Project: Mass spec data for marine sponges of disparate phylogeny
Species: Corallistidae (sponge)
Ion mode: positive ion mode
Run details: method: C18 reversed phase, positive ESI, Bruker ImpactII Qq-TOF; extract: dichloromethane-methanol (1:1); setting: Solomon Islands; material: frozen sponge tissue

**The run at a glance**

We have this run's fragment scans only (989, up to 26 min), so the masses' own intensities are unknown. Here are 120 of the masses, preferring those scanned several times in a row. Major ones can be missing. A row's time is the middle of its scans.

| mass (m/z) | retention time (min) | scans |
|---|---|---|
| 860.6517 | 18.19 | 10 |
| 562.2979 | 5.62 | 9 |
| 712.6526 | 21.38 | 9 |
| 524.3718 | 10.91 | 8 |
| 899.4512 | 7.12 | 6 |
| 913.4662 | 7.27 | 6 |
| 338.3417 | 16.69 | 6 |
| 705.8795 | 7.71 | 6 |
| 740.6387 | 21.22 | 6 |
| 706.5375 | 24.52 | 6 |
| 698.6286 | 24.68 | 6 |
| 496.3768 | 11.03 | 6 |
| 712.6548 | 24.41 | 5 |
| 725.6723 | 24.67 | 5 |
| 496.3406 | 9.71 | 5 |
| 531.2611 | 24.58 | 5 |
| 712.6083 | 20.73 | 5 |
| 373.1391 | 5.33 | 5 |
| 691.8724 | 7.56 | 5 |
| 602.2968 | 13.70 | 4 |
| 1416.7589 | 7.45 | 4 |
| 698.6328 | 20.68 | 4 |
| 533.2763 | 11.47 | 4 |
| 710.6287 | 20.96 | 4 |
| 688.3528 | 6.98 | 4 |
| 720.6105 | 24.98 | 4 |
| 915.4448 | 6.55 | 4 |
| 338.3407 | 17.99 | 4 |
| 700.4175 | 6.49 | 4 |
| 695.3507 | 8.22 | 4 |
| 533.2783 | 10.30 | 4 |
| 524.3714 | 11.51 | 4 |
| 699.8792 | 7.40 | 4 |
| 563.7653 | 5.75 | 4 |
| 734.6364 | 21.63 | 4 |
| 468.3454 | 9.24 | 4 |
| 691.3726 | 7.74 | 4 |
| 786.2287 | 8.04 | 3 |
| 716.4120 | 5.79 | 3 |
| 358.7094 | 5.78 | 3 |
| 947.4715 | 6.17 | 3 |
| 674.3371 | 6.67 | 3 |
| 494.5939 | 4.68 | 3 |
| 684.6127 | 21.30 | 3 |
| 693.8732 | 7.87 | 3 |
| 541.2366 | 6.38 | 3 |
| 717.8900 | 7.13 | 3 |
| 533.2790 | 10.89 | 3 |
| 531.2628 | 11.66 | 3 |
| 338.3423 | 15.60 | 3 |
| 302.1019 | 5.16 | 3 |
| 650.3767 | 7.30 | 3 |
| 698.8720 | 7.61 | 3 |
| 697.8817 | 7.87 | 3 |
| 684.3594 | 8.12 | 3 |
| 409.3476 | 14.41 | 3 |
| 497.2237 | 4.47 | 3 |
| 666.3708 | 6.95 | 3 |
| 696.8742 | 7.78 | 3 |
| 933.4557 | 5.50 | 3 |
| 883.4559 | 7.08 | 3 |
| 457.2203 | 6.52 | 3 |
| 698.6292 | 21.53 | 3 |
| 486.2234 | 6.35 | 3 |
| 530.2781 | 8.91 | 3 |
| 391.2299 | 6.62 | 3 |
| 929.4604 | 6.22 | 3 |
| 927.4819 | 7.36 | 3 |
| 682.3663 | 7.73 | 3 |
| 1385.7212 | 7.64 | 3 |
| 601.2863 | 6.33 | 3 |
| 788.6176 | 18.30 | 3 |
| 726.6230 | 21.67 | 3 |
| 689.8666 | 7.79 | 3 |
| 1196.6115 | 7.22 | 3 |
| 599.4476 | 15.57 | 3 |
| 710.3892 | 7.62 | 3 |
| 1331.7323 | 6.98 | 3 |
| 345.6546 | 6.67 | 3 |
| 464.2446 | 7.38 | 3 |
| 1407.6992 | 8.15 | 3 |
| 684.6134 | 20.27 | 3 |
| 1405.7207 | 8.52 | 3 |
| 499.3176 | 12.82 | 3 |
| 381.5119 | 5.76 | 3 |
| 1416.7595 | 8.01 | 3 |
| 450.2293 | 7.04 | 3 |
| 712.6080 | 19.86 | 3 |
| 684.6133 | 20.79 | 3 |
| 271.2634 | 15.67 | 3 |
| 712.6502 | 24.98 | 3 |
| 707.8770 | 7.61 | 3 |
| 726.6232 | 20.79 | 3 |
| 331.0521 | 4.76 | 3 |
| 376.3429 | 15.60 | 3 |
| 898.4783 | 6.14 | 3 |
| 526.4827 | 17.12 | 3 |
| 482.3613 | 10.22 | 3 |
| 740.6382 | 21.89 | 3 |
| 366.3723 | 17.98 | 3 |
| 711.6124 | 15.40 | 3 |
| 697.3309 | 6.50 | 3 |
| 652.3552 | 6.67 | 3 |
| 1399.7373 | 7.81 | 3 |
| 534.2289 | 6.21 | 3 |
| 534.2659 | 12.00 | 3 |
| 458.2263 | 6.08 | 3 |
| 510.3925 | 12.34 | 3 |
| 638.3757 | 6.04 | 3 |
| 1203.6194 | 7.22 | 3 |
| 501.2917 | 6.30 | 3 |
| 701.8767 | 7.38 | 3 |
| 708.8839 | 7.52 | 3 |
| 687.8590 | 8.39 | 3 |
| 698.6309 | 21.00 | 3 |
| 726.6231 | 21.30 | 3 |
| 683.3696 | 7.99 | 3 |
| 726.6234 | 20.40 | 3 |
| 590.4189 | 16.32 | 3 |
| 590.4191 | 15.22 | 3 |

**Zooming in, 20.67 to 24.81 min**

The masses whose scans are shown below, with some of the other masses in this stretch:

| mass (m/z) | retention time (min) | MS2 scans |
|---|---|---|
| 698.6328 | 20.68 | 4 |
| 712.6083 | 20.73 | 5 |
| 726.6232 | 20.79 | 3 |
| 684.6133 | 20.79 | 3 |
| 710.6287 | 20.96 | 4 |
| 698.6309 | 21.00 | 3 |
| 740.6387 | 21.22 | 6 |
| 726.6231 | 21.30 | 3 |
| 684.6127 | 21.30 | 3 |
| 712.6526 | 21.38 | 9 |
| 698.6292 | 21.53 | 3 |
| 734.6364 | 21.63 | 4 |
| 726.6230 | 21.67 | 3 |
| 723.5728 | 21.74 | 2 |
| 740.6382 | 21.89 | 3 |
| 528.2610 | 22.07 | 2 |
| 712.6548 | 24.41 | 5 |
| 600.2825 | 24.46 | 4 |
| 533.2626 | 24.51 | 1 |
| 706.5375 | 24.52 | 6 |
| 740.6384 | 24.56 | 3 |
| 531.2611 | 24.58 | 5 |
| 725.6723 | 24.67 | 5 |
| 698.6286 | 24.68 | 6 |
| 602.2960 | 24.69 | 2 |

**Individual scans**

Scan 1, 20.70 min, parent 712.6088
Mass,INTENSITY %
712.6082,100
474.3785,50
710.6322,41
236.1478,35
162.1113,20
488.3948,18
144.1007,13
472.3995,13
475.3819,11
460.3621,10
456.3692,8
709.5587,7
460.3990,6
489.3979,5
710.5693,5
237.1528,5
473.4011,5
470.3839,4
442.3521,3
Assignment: DGTS or DGTA betaine lipid; DGTS 32:0; C42H81NO7; [M+H]+.
Fragment ions: 442.3521: C25H48NO5+ | 456.3692: C26H50NO5+ | 460.3621: C25H50NO6+ | 460.3990: C26H54NO5+ | 470.3839: C27H52NO5+ | 472.3995: C27H54NO5+ | 474.3785: C26H52NO6+ | 488.3948: C27H54NO6+ | 712.6082: C42H82NO7+ (precursor)

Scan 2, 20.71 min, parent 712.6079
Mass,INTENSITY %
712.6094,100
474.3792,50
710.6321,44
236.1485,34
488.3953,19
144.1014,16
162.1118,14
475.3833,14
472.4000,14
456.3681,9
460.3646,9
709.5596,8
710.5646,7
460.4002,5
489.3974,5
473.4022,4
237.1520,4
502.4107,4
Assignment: DGTS or DGTA betaine lipid; DGTS 32:0; C42H81NO7; [M+H]+.
Fragment ions: 144.1014: C7H14NO2+ | 162.1118: C7H16NO3+ | 236.1485: C10H22NO5+ | 456.3681: C26H50NO5+ | 460.3646: C25H50NO6+ | 460.4002: C26H54NO5+ | 472.4000: C27H54NO5+ | 474.3792: C26H52NO6+ | 488.3953: C27H54NO6+ | 502.4107: C28H56NO6+ | 712.6094: C42H82NO7+ (precursor)

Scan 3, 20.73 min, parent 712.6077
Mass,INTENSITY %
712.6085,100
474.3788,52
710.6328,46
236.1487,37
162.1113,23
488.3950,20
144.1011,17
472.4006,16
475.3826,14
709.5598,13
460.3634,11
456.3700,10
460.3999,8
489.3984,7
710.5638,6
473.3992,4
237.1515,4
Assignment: Lipid: DGTS 32:0 (C42H81NO7, [M+H]+).
Fragment ions: 144.1011: C7H14NO2+ | 236.1487: C10H22NO5+ | 456.3700: C26H50NO5+ | 460.3634: C25H50NO6+ | 460.3999: C26H54NO5+ | 472.4006: C27H54NO5+ | 474.3788: C26H52NO6+ | 488.3950: C27H54NO6+ | 712.6085: C42H82NO7+ (precursor)

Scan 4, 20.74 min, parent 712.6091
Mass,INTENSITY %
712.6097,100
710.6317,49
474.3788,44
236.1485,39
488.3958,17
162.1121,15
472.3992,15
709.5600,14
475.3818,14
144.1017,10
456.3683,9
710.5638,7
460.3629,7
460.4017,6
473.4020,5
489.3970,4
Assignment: Fragments are those of a DGTS or DGTA betaine lipid. Mass fits DGTS 32:0, C42H81NO7, as [M+H]+. Only the total of carbons and double bonds is known.
Fragment ions: 144.1017: C7H14NO2+ | 162.1121: C7H16NO3+ | 236.1485: C10H22NO5+ | 456.3683: C26H50NO5+ | 460.3629: C25H50NO6+ | 460.4017: C26H54NO5+ | 472.3992: C27H54NO5+ | 474.3788: C26H52NO6+ | 488.3958: C27H54NO6+ | 712.6097: C42H82NO7+ (precursor)

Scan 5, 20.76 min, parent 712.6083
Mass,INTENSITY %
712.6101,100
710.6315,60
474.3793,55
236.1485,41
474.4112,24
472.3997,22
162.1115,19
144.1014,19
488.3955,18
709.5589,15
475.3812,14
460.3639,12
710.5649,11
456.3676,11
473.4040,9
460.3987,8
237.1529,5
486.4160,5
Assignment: DGTS 32:0, C42H81NO7, [M+H]+; DGTS or DGTA betaine lipid by its class-specific fragments. Only the total of carbons and double bonds is known.
Fragment ions: 144.1014: C7H14NO2+ | 236.1485: C10H22NO5+ | 456.3676: C26H50NO5+ | 460.3639: C25H50NO6+ | 460.3987: C26H54NO5+ | 472.3997: C27H54NO5+ | 474.3793: C26H52NO6+ | 486.4160: C28H56NO5+ | 488.3955: C27H54NO6+ | 712.6101: C42H82NO7+ (precursor)

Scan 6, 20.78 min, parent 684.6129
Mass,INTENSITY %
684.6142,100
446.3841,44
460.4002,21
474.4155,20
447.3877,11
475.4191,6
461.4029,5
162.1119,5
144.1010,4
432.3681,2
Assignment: Tentative formulas, best first: C41H82NO6+ 0.84. If C41H82NO6+: fragments: 474.4155 C27H56NO5+, 460.4002 C26H54NO5+, 446.3841 C25H52NO5+, 432.3681 C24H50NO5+, 162.1119 C7H16NO3+.

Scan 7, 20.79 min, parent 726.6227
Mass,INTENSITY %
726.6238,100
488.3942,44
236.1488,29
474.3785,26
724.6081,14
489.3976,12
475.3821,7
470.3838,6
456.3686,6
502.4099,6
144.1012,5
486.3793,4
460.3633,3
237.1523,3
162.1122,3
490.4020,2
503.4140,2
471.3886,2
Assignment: Level 3: DGTS 33:0 | C43H83NO7 | [M+H]+. Sum composition; the individual chains are not resolved.
Fragment ions: 144.1012: C7H14NO2+ | 162.1122: C7H16NO3+ | 236.1488: C10H22NO5+ | 456.3686: C26H50NO5+ | 460.3633: C25H50NO6+ | 470.3838: C27H52NO5+ | 474.3785: C26H52NO6+ | 486.3793: C27H52NO6+ | 488.3942: C27H54NO6+ | 502.4099: C28H56NO6+ | 726.6238: C43H84NO7+ (precursor)

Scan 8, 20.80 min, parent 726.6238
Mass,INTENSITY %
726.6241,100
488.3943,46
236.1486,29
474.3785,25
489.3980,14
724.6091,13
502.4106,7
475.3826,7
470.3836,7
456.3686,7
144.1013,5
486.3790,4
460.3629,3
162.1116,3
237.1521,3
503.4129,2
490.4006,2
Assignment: Lipid: DGTS 33:0 (C43H83NO7, [M+H]+). Only the total of carbons and double bonds is known.
Fragment ions: 144.1013: C7H14NO2+ | 162.1116: C7H16NO3+ | 236.1486: C10H22NO5+ | 456.3686: C26H50NO5+ | 460.3629: C25H50NO6+ | 470.3836: C27H52NO5+ | 474.3785: C26H52NO6+ | 486.3790: C27H52NO6+ | 488.3943: C27H54NO6+ | 502.4106: C28H56NO6+ | 726.6241: C43H84NO7+ (precursor)

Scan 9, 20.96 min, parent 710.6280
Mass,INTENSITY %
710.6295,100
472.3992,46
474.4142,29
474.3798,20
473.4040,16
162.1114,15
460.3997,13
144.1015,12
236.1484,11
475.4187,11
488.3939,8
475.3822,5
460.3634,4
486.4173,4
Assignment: Best ion formula, uncertain: C43H84NO6+. Confidence 0.54.
Fragment ions: 144.1015: C7H14NO2+ | 236.1484: C10H22NO5+ | 460.3634: C25H50NO6+ | 460.3997: C26H54NO5+ | 472.3992: C27H54NO5+ | 474.3798: C26H52NO6+ | 474.4142: C27H56NO5+ | 486.4173: C28H56NO5+ | 488.3939: C27H54NO6+ | 710.6295: C43H84NO6+ (precursor)

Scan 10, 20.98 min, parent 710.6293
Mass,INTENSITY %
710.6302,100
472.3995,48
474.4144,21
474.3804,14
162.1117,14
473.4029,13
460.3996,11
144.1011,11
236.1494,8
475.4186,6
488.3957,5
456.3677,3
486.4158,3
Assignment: Best ion formula, uncertain: C43H84NO6+. Confidence 0.54.
Fragment ions: 144.1011: C7H14NO2+ | 162.1117: C7H16NO3+ | 236.1494: C10H22NO5+ | 456.3677: C26H50NO5+ | 460.3996: C26H54NO5+ | 472.3995: C27H54NO5+ | 474.3804: C26H52NO6+ | 474.4144: C27H56NO5+ | 486.4158: C28H56NO5+ | 488.3957: C27H54NO6+ | 710.6302: C43H84NO6+ (precursor)

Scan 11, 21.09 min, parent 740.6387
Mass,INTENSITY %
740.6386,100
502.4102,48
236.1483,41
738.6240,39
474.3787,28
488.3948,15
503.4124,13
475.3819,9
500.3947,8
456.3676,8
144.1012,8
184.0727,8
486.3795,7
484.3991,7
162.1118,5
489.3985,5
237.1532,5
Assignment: [M+H]+ of DGTS 34:0, C44H85NO7 (rule-based lipid annotation).
Fragment ions: 144.1012: C7H14NO2+ | 162.1118: C7H16NO3+ | 236.1483: C10H22NO5+ | 456.3676: C26H50NO5+ | 474.3787: C26H52NO6+ | 484.3991: C28H54NO5+ | 486.3795: C27H52NO6+ | 488.3948: C27H54NO6+ | 500.3947: C28H54NO6+ | 502.4102: C28H56NO6+ | 740.6386: C44H86NO7+ (precursor)

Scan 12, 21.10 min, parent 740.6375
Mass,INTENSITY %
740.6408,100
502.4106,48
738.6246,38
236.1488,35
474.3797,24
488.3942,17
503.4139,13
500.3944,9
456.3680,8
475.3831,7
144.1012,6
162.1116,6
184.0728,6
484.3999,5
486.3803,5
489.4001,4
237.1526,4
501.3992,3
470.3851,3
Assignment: Fragments are those of a DGTS or DGTA betaine lipid. Mass fits DGTS 34:0, C44H85NO7, as [M+H]+.
Fragment ions: 144.1012: C7H14NO2+ | 162.1116: C7H16NO3+ | 236.1488: C10H22NO5+ | 456.3680: C26H50NO5+ | 470.3851: C27H52NO5+ | 474.3797: C26H52NO6+ | 484.3999: C28H54NO5+ | 486.3803: C27H52NO6+ | 488.3942: C27H54NO6+ | 500.3944: C28H54NO6+ | 502.4106: C28H56NO6+ | 740.6408: C44H86NO7+ (precursor)

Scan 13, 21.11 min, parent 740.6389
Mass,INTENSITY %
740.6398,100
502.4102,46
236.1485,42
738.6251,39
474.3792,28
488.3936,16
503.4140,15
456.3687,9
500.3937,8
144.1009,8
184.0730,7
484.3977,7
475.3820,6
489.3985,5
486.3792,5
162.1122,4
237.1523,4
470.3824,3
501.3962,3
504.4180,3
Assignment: Lipid: DGTS 34:0 (C44H85NO7, [M+H]+). Sum composition; the individual chains are not resolved.
Fragment ions: 162.1122: C7H16NO3+ | 236.1485: C10H22NO5+ | 456.3687: C26H50NO5+ | 470.3824: C27H52NO5+ | 474.3792: C26H52NO6+ | 484.3977: C28H54NO5+ | 486.3792: C27H52NO6+ | 488.3936: C27H54NO6+ | 500.3937: C28H54NO6+ | 502.4102: C28H56NO6+ | 740.6398: C44H86NO7+ (precursor)

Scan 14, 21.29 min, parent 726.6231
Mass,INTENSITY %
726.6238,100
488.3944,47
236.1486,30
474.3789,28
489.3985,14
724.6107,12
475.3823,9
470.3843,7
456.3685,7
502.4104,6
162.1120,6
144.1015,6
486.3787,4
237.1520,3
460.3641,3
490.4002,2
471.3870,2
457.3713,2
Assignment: DGTS or DGTA betaine lipid; DGTS 33:0; C43H83NO7; [M+H]+. Sum composition; the individual chains are not resolved.
Fragment ions: 144.1015: C7H14NO2+ | 162.1120: C7H16NO3+ | 236.1486: C10H22NO5+ | 456.3685: C26H50NO5+ | 460.3641: C25H50NO6+ | 470.3843: C27H52NO5+ | 474.3789: C26H52NO6+ | 486.3787: C27H52NO6+ | 488.3944: C27H54NO6+ | 502.4104: C28H56NO6+ | 726.6238: C43H84NO7+ (precursor)

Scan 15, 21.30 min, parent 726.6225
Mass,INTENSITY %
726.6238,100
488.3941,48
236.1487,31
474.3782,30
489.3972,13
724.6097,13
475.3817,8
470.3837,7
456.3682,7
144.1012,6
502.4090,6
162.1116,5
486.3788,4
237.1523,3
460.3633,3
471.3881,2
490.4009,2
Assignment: DGTS or DGTA betaine lipid; DGTS 33:0; C43H83NO7; [M+H]+.
Fragment ions: 144.1012: C7H14NO2+ | 162.1116: C7H16NO3+ | 236.1487: C10H22NO5+ | 456.3682: C26H50NO5+ | 460.3633: C25H50NO6+ | 470.3837: C27H52NO5+ | 474.3782: C26H52NO6+ | 486.3788: C27H52NO6+ | 488.3941: C27H54NO6+ | 502.4090: C28H56NO6+ | 726.6238: C43H84NO7+ (precursor)

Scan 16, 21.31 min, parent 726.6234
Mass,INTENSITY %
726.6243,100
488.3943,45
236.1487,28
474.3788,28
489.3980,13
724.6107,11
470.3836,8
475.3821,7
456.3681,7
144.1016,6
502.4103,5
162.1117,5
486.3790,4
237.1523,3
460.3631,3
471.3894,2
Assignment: Level 3: DGTS 33:0 | C43H83NO7 | [M+H]+.
Fragment ions: 144.1016: C7H14NO2+ | 162.1117: C7H16NO3+ | 236.1487: C10H22NO5+ | 456.3681: C26H50NO5+ | 460.3631: C25H50NO6+ | 470.3836: C27H52NO5+ | 474.3788: C26H52NO6+ | 486.3790: C27H52NO6+ | 488.3943: C27H54NO6+ | 502.4103: C28H56NO6+ | 726.6243: C43H84NO7+ (precursor)

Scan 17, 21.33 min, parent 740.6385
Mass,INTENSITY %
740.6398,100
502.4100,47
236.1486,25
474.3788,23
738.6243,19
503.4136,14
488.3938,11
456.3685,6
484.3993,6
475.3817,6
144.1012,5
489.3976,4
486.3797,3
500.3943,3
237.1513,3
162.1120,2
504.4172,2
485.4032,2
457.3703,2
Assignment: [M+H]+ of DGTS 34:0, C44H85NO7 (rule-based lipid annotation).
Fragment ions: 144.1012: C7H14NO2+ | 162.1120: C7H16NO3+ | 236.1486: C10H22NO5+ | 456.3685: C26H50NO5+ | 474.3788: C26H52NO6+ | 484.3993: C28H54NO5+ | 486.3797: C27H52NO6+ | 488.3938: C27H54NO6+ | 500.3943: C28H54NO6+ | 502.4100: C28H56NO6+ | 740.6398: C44H86NO7+ (precursor)

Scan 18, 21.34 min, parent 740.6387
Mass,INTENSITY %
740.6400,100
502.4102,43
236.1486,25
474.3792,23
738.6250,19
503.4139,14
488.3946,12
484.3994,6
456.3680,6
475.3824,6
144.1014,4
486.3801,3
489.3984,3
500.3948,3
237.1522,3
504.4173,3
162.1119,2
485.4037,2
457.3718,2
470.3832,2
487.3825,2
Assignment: Fragments are those of a DGTS or DGTA betaine lipid. Mass fits DGTS 34:0, C44H85NO7, as [M+H]+.
Fragment ions: 144.1014: C7H14NO2+ | 162.1119: C7H16NO3+ | 236.1486: C10H22NO5+ | 456.3680: C26H50NO5+ | 470.3832: C27H52NO5+ | 474.3792: C26H52NO6+ | 484.3994: C28H54NO5+ | 486.3801: C27H52NO6+ | 488.3946: C27H54NO6+ | 500.3948: C28H54NO6+ | 502.4102: C28H56NO6+ | 740.6400: C44H86NO7+ (precursor)

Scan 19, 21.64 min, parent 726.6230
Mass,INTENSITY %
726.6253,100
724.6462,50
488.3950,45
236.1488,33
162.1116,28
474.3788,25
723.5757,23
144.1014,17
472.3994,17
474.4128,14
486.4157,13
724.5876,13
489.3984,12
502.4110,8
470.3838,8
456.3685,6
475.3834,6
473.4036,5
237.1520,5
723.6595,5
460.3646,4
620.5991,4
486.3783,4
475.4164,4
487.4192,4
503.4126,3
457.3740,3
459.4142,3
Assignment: Fragments are those of a DGTS or DGTA betaine lipid. Mass fits DGTS 33:0, C43H83NO7, as [M+H]+.
Fragment ions: 144.1014: C7H14NO2+ | 162.1116: C7H16NO3+ | 236.1488: C10H22NO5+ | 456.3685: C26H50NO5+ | 460.3646: C25H50NO6+ | 470.3838: C27H52NO5+ | 472.3994: C27H54NO5+ | 474.3788: C26H52NO6+ | 474.4128: C27H56NO5+ | 486.3783: C27H52NO6+ | 486.4157: C28H56NO5+ | 488.3950: C27H54NO6+ | 502.4110: C28H56NO6+ | 620.5991: C40H78NO3+ | 726.6253: C43H84NO7+ (precursor)

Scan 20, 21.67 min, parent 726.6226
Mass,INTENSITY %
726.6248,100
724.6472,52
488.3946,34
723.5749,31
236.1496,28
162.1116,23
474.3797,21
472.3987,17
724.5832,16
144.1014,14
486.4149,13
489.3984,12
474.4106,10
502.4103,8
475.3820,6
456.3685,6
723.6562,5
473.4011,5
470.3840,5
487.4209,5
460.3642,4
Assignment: Fragments are those of a DGTS or DGTA betaine lipid. Mass fits DGTS 33:0, C43H83NO7, as [M+H]+.
Fragment ions: 144.1014: C7H14NO2+ | 162.1116: C7H16NO3+ | 236.1496: C10H22NO5+ | 456.3685: C26H50NO5+ | 460.3642: C25H50NO6+ | 470.3840: C27H52NO5+ | 472.3987: C27H54NO5+ | 474.3797: C26H52NO6+ | 486.4149: C28H56NO5+ | 488.3946: C27H54NO6+ | 502.4103: C28H56NO6+ | 726.6248: C43H84NO7+ (precursor)

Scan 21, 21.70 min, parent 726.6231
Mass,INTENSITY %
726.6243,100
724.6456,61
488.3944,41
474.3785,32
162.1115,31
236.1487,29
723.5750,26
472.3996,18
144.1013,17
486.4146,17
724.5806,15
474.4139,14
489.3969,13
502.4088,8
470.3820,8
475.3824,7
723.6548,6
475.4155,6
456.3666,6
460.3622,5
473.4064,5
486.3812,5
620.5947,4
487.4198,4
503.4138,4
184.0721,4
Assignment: Lipid: DGTS 33:0 (C43H83NO7, [M+H]+).
Fragment ions: 144.1013: C7H14NO2+ | 236.1487: C10H22NO5+ | 456.3666: C26H50NO5+ | 460.3622: C25H50NO6+ | 470.3820: C27H52NO5+ | 472.3996: C27H54NO5+ | 474.3785: C26H52NO6+ | 474.4139: C27H56NO5+ | 486.3812: C27H52NO6+ | 486.4146: C28H56NO5+ | 488.3944: C27H54NO6+ | 502.4088: C28H56NO6+ | 620.5947: C40H78NO3+ | 726.6243: C43H84NO7+ (precursor)

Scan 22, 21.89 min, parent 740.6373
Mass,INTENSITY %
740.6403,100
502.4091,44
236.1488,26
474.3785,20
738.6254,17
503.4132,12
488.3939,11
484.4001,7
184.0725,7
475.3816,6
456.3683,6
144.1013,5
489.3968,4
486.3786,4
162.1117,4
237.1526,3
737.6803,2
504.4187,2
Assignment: Fragments are those of a DGTS or DGTA betaine lipid. Mass fits DGTS 34:0, C44H85NO7, as [M+H]+. Sum composition; the individual chains are not resolved.
Fragment ions: 144.1013: C7H14NO2+ | 162.1117: C7H16NO3+ | 236.1488: C10H22NO5+ | 456.3683: C26H50NO5+ | 474.3785: C26H52NO6+ | 484.4001: C28H54NO5+ | 486.3786: C27H52NO6+ | 488.3939: C27H54NO6+ | 502.4091: C28H56NO6+ | 740.6403: C44H86NO7+ (precursor)

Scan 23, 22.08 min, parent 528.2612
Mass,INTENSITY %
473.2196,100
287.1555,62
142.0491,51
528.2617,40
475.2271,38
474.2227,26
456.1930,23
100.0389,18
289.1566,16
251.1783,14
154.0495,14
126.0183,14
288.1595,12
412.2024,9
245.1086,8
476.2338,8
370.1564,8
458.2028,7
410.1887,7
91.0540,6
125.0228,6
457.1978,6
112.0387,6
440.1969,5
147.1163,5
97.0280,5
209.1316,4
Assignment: Small ions: 126.0183 C5H4NO3+, 100.0389 C4H6NO2+, 91.0540 C7H7+.

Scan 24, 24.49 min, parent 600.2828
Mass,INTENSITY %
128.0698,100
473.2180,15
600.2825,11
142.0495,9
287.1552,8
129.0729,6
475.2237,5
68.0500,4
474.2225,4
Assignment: Small ions: 142.0495 C6H8NO3+. Tentative formulas, best first: C27H47NNaO10S+ 0.08.

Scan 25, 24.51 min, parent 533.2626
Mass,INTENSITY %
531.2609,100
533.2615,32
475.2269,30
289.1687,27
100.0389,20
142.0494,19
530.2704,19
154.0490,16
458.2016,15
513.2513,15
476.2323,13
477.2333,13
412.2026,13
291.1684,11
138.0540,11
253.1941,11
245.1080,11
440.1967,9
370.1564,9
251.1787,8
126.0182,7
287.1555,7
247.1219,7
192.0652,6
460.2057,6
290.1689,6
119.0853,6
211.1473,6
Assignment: Small ions: 142.0494 C6H8NO3+, 126.0182 C5H4NO3+, 119.0853 C9H11+, 100.0389 C4H6NO2+.

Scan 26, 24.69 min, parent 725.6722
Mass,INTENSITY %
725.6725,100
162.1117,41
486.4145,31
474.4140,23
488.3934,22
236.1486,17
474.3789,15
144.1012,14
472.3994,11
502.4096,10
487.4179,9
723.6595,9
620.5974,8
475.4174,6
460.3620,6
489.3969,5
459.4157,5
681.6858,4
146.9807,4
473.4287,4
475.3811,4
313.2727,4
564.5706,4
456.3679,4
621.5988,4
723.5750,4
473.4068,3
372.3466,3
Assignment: Mass differences fit CO2 to 681.6858.

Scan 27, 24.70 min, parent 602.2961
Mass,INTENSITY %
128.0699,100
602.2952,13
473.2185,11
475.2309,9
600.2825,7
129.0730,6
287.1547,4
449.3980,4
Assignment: Tentative formulas, best first: C27H49NNaO10S+ 0.18.

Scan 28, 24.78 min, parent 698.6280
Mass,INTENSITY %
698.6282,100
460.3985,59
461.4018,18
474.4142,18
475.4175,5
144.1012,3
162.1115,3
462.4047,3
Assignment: Best ion formula, uncertain: C42H84NO6+.
Fragment ions: 144.1012: C7H14NO2+ | 460.3985: C26H54NO5+ | 474.4142: C27H56NO5+ | 698.6282: C42H84NO6+ (precursor)

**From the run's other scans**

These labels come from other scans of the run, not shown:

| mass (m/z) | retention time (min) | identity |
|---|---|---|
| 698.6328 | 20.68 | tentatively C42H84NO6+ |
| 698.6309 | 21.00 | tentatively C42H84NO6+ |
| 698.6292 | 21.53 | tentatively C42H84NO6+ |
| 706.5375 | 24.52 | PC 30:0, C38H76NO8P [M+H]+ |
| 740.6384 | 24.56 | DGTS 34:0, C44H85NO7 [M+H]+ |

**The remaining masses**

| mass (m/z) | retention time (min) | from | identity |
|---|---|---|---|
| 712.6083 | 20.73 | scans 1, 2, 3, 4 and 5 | DGTS 32:0, C42H81NO7 [M+H]+ |
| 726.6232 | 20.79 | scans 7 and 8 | DGTS 33:0, C43H83NO7 [M+H]+ |
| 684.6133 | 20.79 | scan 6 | unknown |
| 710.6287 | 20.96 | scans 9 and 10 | tentatively C43H84NO6+ |
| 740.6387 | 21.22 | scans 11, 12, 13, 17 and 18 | DGTS 34:0, C44H85NO7 [M+H]+ |
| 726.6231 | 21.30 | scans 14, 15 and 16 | DGTS 33:0, C43H83NO7 [M+H]+ |
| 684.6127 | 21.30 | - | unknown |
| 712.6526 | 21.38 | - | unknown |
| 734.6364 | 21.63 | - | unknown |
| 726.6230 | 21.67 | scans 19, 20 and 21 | DGTS 33:0, C43H83NO7 [M+H]+ |
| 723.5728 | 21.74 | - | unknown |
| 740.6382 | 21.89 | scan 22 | DGTS 34:0, C44H85NO7 [M+H]+ |
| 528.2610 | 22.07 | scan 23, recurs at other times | unknown (perhaps background, or a peak's tail) |
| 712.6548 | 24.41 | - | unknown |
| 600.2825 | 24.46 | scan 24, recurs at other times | unknown (perhaps background, or a peak's tail) |
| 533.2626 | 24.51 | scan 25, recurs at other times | unknown (perhaps background, or a peak's tail) |
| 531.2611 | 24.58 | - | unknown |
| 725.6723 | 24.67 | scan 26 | unknown |
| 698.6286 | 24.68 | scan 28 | tentatively C42H84NO6+ |
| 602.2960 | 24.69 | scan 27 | unknown |